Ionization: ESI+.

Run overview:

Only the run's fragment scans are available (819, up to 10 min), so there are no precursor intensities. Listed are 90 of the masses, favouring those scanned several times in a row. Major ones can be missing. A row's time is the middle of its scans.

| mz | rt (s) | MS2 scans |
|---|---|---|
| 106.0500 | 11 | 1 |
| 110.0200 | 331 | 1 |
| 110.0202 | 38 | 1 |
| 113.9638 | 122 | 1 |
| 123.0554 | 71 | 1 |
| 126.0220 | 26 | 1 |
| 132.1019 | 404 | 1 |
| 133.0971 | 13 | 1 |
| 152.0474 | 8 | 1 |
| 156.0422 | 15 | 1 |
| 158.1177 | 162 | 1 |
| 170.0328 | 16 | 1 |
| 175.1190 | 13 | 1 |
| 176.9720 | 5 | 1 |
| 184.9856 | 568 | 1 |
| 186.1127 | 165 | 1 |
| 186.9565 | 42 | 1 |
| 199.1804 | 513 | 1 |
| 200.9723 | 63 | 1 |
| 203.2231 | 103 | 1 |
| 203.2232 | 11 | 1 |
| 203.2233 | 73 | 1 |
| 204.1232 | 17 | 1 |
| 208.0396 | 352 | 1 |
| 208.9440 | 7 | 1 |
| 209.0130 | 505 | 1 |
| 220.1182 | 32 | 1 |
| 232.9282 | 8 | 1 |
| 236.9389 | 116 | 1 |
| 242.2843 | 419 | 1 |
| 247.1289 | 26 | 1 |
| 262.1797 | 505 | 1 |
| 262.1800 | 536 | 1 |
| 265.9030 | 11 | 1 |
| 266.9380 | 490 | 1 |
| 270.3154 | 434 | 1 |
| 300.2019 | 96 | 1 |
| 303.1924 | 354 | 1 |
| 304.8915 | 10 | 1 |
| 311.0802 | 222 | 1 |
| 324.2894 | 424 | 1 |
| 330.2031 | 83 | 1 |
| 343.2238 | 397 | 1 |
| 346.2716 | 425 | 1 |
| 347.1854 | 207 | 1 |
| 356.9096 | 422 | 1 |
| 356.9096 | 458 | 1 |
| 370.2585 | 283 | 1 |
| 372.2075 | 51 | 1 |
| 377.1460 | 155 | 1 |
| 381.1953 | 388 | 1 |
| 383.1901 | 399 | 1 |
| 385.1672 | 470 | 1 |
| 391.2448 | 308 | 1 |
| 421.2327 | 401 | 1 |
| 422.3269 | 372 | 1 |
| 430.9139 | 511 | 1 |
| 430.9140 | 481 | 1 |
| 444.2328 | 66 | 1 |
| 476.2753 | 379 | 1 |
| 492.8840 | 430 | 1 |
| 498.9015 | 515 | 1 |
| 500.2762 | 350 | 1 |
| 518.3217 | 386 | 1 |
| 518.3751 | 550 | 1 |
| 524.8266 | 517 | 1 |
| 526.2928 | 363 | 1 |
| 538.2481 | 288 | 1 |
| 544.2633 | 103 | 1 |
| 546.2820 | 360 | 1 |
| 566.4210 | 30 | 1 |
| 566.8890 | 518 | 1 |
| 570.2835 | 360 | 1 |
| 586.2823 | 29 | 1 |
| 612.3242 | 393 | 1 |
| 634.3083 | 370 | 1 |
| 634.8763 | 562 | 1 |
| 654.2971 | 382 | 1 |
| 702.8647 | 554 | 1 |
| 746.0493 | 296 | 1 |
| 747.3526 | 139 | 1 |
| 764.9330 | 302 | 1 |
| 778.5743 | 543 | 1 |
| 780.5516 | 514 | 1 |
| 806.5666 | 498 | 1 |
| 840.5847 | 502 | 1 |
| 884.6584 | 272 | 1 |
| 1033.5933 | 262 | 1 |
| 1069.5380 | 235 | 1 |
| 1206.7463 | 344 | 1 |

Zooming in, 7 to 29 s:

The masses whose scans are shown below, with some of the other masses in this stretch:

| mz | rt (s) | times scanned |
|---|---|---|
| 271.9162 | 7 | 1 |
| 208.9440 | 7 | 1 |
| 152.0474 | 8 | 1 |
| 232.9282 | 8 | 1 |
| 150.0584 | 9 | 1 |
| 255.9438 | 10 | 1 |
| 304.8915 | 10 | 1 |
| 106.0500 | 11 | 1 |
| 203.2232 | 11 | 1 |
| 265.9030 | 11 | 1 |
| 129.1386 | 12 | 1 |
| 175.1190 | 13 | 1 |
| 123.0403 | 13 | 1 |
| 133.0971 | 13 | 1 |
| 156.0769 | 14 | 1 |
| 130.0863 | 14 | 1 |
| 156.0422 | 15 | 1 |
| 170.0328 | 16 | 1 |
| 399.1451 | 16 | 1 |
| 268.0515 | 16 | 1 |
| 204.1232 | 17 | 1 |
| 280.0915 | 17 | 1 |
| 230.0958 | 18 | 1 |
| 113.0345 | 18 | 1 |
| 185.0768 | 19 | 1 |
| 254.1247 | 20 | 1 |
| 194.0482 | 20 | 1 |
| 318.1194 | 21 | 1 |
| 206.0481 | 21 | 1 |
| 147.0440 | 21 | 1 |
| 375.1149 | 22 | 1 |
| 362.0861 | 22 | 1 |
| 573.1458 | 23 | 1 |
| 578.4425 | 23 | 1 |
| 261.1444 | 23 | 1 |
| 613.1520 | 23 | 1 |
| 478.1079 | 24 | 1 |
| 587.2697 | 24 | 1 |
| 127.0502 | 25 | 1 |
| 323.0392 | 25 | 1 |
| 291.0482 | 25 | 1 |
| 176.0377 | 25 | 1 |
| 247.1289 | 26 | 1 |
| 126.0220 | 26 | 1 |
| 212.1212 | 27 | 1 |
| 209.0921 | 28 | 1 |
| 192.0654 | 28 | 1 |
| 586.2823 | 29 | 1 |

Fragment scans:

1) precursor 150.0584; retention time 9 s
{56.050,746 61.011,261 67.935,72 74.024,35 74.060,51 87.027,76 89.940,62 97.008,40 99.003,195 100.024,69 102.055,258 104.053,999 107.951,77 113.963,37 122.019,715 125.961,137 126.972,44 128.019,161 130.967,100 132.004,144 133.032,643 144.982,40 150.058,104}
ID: [M+H]+ of C5H11NO2S; best candidate, uncertain: Methionine, CSCCC(N)C(=O)O. Estimated probability 0.62. Class: Carboxylic acids and derivatives.
Ranked candidates for C5H11NO2S [M+H]+: Methionine, CSCCC(N)C(=O)O, p=0.62 | not listed, p=0.38
Peaks: 150.058 C5H12NO2S+ precursor | 133.032 C5H9O2S+ (NH3 lost) | 104.053 C4H10NS+ (CH2O2 lost) | 102.055 C4H8NO2+ (CH4S lost) | 87.027 C4H7S+ (CH5NO2 lost) | 74.060 C3H8NO+ (C2H4OS lost) | 61.011 C2H5S+ (C3H7NO2 lost) | 56.050 C3H6N+ (C2H6O2S lost)

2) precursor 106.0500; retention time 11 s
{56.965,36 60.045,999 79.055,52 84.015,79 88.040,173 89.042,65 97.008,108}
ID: [M+H]+ of C3H7NO3, probably SERINE, NC(CO)C(=O)O. Estimated probability 0.85. Class: Carboxylic acids and derivatives.
Ranked candidates for C3H7NO3 [M+H]+: SERINE, NC(CO)C(=O)O, p=0.85 | not listed, p=0.15
Peaks: 88.040 C3H6NO2+ (H2O lost) | 60.045 C2H6NO+ (CH2O2 lost)

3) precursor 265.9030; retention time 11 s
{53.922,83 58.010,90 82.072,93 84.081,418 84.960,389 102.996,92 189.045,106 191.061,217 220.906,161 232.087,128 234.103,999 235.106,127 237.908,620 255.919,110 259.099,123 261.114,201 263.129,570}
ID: Reads as inorganic or metal-containing ion. A better scan would help confirm this. Estimated probability 0.78.

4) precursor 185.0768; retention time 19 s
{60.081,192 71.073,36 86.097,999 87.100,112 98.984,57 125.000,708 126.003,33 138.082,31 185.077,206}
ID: The ion is C5H15NO4P+. The selected precursor is its M+1 isotope peak. Estimated probability 0.98.

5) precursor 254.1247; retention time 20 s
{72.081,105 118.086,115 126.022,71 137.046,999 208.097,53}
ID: Tentative composition C10H16N5O3+. Estimated probability 0.71.
Peaks: 137.046 C5H5N4O+ | 118.086 C5H12NO2+ | 72.081 C4H10N+

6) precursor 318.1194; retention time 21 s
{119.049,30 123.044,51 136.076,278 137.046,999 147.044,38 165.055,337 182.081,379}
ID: Tentative formulas, best first: C14H24NO3S2+, score 0.76; C14H16N5O4+, score 0.24. If right, neutral C14H23NO3S2, [M+H]+. Under C14H24NO3S2+: fragments: 182.081 C9H12NO3+, 165.055 C9H9O3+, 137.046 C5H13S2+, 136.076 C8H10NO+, 123.044 C7H7O2+.

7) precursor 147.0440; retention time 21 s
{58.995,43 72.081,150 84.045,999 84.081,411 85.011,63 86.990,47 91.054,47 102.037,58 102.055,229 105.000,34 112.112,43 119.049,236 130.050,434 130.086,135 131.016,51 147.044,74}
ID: Losses from the precursor: CO to 119.049. Small ions: 84.081 C5H10N+, 84.045 C4H6NO+, 72.081 C4H10N+. Often a marker: 84.081 (lysine or pipecolate immonium), 84.045 (glutamate or glutamine fragment); isomers are possible.

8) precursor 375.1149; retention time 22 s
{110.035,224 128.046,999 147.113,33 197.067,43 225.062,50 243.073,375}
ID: [M+H]+ of C13H18N4O9, probably Nc1c(C(=O)NC(CC(=O)O)C(=O)O)ncn1C1OC(CO)C(O)C1O. Estimated probability 0.73. Class: Purine nucleosides.
Ranked candidates for C13H18N4O9 [M+H]+: Nc1c(C(=O)NC(CC(=O)O)C(=O)O)ncn1C1OC(CO)C(O)C1O, p=0.73 | not listed, p=0.27
Peaks: 243.073 C8H11N4O5+ (*n1cnc(C(=O)NC(CC(=O)O)C(=O)O)c1N) | 225.062 C8H9N4O4+ | 197.067 C7H9N4O3+ | 128.046 C4H6N3O2+ | 110.035 C4H4N3O+

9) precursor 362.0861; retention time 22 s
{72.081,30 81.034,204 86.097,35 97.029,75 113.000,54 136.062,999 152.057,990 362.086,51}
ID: Tentative composition C11H17N5O7P+. Estimated probability 0.57. Class: Purine nucleotides.
Peaks: 362.086 C11H17N5O7P+ precursor | 152.057 C5H6N5O+ | 136.062 C5H6N5+ | 113.000 CH6O4P+ | 97.029 C5H5O2+ | 81.034 C5H5O+

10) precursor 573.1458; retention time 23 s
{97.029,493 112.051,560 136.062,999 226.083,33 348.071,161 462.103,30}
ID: Tentatively Nc1ccn(C2OC(CO)C(O)C2OP(=O)(O)OCC2OC(n3cnc4c(N)ncnc43)C(O)C2O)c(=O)n1 or a related isomer (C19H25N8O11P, [M+H]+). Estimated probability 0.53. Class: Pyrimidine nucleotides.
Peaks: 136.062 C5H6N5+ | 112.051 C4H6N3O+ | 97.029 C5H5O2+

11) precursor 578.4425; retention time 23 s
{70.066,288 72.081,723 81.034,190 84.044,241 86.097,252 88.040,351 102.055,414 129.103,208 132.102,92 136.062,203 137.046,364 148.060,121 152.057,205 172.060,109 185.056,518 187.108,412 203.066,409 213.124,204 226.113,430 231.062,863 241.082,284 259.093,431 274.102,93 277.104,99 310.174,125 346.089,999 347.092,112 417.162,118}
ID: Small ions: 137.046 C5H5N4O+, 132.102 C6H14NO2+, 129.103 C6H13N2O+, 102.055 C4H8NO2+, 88.040 C3H6NO2+, 86.097 C5H12N+, 84.044 C4H6NO+, 81.034 C5H5O+, 72.081 C4H10N+, 70.066 C4H8N+. Often a marker: 86.097 (leucine or isoleucine immonium), 84.044 (glutamate or glutamine fragment), 70.066 (proline immonium); isomers are possible.

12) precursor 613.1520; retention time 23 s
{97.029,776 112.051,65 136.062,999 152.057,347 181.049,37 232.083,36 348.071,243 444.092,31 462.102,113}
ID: C20H26N10O11P+; most likely C20H25N10O11P as [M+H]+. No structure assigned. Estimated probability 0.98. Class: Purine nucleotides.
Ranked candidates for C20H25N10O11P [M+H]+: Nc1nc2c(ncn2C2OC(CO)C(OP(=O)(O)OCC3OC(n4cnc5c(N)ncnc54)C(O)C3O)C2O)c(=O)[nH]1, p=0.14 | Nc1nc2c(ncn2C2OC(CO)C(O)C2OP(=O)(O)OCC2OC(n3cnc4c(N)ncnc43)C(O)C2O)c(=O)[nH]1, p=0.10 | Nc1nc2c(ncn2C2OC(COP(=O)(O)OC3C(CO)OC(n4cnc5c(N)ncnc54)C3O)C(O)C2O)c(=O)[nH]1, p=0.08 | not listed, p=0.68
Peaks: 152.057 C5H6N5O+ | 136.062 C5H6N5+ | 112.051 C4H6N3O+ | 97.029 C5H5O2+

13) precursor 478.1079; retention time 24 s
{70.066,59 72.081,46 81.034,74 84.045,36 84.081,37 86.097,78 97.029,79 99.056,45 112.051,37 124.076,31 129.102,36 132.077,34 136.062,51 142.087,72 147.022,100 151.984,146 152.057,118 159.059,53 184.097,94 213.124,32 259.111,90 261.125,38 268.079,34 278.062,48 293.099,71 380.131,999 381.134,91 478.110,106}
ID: Losses from the precursor: H3PO4 to 380.131. Small ions: 142.087 C7H12NO2+, 97.029 C5H5O2+, 86.097 C5H12N+, 81.034 C5H5O+, 70.066 C4H8N+.

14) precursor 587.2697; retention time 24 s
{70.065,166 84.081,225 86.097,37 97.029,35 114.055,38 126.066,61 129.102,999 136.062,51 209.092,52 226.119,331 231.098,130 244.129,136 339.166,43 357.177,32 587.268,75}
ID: Small ions: 129.102 C6H13N2O+, 126.066 C5H8N3O+, 84.081 C5H10N+, 70.065 C4H8N+. Often a marker: 84.081 (lysine or pipecolate immonium), 70.065 (proline immonium); isomers are possible.

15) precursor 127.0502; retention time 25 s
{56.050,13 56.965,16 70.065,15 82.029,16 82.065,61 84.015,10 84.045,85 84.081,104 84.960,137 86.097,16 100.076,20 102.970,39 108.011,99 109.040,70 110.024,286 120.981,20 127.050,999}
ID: Tentatively Thymine, Cc1cnc(O)nc1O or a related isomer (C5H6N2O2, [M+H]+). Estimated probability 0.59.
Ranked candidates for C5H6N2O2 [M+H]+: Thymine, Cc1cnc(O)nc1O, p=0.50 | not listed, p=0.50
Peaks: 127.050 C5H7N2O2+ precursor | 110.024 C5H4NO2+ (NH3 lost) | 109.040 C5H5N2O+ (H2O lost) | 84.045 C4H6NO+ (HNCO lost) | 82.029 C4H4NO+ (CH3NO lost) | 56.050 C3H6N+ (C2HNO2 lost)

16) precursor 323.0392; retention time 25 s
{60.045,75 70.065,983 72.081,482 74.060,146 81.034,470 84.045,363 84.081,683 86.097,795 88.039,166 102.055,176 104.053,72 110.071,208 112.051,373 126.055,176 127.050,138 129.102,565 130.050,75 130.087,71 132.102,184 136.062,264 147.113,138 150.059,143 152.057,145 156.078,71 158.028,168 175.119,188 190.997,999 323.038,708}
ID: Losses from the precursor: C5H8O4 to 190.997. Small ions: 136.062 C5H6N5+, 130.050 C5H8NO3+, 127.050 C5H7N2O2+, 112.051 C4H6N3O+, 110.071 C5H8N3+, 102.055 C4H8NO2+, 88.039 C3H6NO2+, 86.097 C5H12N+, 84.081 C5H10N+, 84.045 C4H6NO+, 81.034 C5H5O+, 74.060 C3H8NO+, 72.081 C4H10N+, 70.065 C4H8N+, 60.045 C2H6NO+. Often a marker: 136.062 (protonated adenine), 110.071 (histidine immonium), 86.097 (leucine or isoleucine immonium); isomers are possible.

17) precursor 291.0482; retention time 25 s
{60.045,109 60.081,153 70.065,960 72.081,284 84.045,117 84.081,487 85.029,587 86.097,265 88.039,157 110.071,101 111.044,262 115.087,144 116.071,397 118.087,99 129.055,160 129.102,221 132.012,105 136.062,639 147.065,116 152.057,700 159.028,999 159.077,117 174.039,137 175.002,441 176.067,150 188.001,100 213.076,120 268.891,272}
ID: Small ions: 159.077 C6H11N2O3+, 129.055 C6H9O3+, 116.071 C5H10NO2+, 115.087 C5H11N2O+, 111.044 C6H7O2+, 110.071 C5H8N3+, 88.039 C3H6NO2+, 86.097 C5H12N+, 85.029 C4H5O2+, 84.081 C5H10N+, 84.045 C4H6NO+, 72.081 C4H10N+, 70.065 C4H8N+, 60.081 C3H10N+, 60.045 C2H6NO+. Often a marker: 86.097 (leucine or isoleucine immonium), 85.029 (the acylcarnitine marker), 84.081 (lysine or pipecolate immonium); isomers are possible.

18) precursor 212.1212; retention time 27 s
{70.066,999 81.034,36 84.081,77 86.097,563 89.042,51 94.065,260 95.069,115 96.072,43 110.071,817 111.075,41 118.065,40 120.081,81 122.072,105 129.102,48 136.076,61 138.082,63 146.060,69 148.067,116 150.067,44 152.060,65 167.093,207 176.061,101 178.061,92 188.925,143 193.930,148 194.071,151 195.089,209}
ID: Tentative formulas, best first: C10H18N3S+, score 0.19. Small ions: 120.081 C8H10N+, 110.071 C5H8N3+, 94.065 C6H8N+, 86.097 C5H12N+, 84.081 C5H10N+, 70.066 C4H8N+. Often a marker: 110.071 (histidine immonium), 86.097 (leucine or isoleucine immonium), 70.066 (proline immonium); isomers are possible.

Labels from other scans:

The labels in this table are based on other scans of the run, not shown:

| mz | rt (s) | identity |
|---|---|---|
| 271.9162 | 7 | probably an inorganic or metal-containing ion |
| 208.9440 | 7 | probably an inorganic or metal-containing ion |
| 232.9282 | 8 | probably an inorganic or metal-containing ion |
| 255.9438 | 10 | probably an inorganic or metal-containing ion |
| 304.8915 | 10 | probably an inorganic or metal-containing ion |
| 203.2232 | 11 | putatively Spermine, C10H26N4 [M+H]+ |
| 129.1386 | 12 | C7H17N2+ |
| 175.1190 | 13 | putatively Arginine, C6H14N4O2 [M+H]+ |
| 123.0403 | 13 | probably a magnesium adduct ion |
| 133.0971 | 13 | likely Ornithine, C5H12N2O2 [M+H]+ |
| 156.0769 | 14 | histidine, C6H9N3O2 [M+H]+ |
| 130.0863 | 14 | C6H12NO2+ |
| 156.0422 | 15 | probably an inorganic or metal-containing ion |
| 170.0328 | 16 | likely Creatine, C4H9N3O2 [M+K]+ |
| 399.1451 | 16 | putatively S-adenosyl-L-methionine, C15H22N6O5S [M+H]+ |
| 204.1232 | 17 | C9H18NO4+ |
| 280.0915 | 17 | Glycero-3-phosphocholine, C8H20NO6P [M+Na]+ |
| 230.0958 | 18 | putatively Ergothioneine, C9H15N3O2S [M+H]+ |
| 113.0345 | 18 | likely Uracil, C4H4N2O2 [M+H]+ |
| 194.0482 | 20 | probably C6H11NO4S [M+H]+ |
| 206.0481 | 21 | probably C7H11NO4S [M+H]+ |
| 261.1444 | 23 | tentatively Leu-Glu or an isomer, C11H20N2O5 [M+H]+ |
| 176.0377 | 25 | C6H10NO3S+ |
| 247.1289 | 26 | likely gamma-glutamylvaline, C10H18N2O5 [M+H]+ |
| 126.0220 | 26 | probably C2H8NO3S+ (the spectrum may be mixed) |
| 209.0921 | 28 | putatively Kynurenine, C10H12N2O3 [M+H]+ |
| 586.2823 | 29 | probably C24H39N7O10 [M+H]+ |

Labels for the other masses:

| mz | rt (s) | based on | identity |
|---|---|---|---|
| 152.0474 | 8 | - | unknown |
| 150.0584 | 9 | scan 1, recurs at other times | tentatively Methionine, C5H11NO2S [M+H]+ (perhaps background, or a peak's tail) |
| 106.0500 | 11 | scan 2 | likely SERINE, C3H7NO3 [M+H]+ |
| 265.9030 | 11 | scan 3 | probably an inorganic or metal-containing ion |
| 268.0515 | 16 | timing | probably [M+K]+ of the molecule that gives 230.0958 (putatively Ergothioneine) |
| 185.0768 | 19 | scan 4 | perhaps an isotope peak of C5H15NO4P+ |
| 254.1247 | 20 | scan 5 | tentatively C10H16N5O3+ |
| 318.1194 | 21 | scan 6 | unknown |
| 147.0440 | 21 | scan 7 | unknown |
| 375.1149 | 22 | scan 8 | likely Nc1c(C(=O)NC(CC(=O)O)C(=O)O)ncn1C1OC(CO)C(O)C1O, C13H18N4O9 [M+H]+ |
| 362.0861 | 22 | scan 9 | tentatively C11H17N5O7P+ |
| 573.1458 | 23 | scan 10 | tentatively Nc1ccn(C2OC(CO)C(O)C2OP(=O)(O)OCC2OC(n3cnc4c(N)ncnc43)C(O)C2O)c(=O)n1 or an isomer, C19H25N8O11P [M+H]+ |
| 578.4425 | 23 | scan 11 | unknown |
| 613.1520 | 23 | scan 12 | probably C20H25N10O11P [M+H]+ |
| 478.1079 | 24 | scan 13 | unknown |
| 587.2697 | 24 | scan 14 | unknown |
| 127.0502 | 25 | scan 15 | tentatively Thymine or an isomer, C5H6N2O2 [M+H]+ |
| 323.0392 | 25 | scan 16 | unknown |
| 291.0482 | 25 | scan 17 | unknown |
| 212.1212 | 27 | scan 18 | unknown |
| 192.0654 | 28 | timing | probably [M+H-NH3]+ of the molecule that gives 209.0921 (putatively Kynurenine) |

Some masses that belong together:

- At 18 s, 2 masses probably come from one molecule, putatively Ergothioneine (C9H15N3O2S): 230.0958 [M+H]+ and 268.0515 [M+K]+.
- At 28 s, 2 masses probably come from one molecule, putatively Kynurenine (C10H12N2O3): 209.0921 [M+H]+ and 192.0654 [M+H-NH3]+.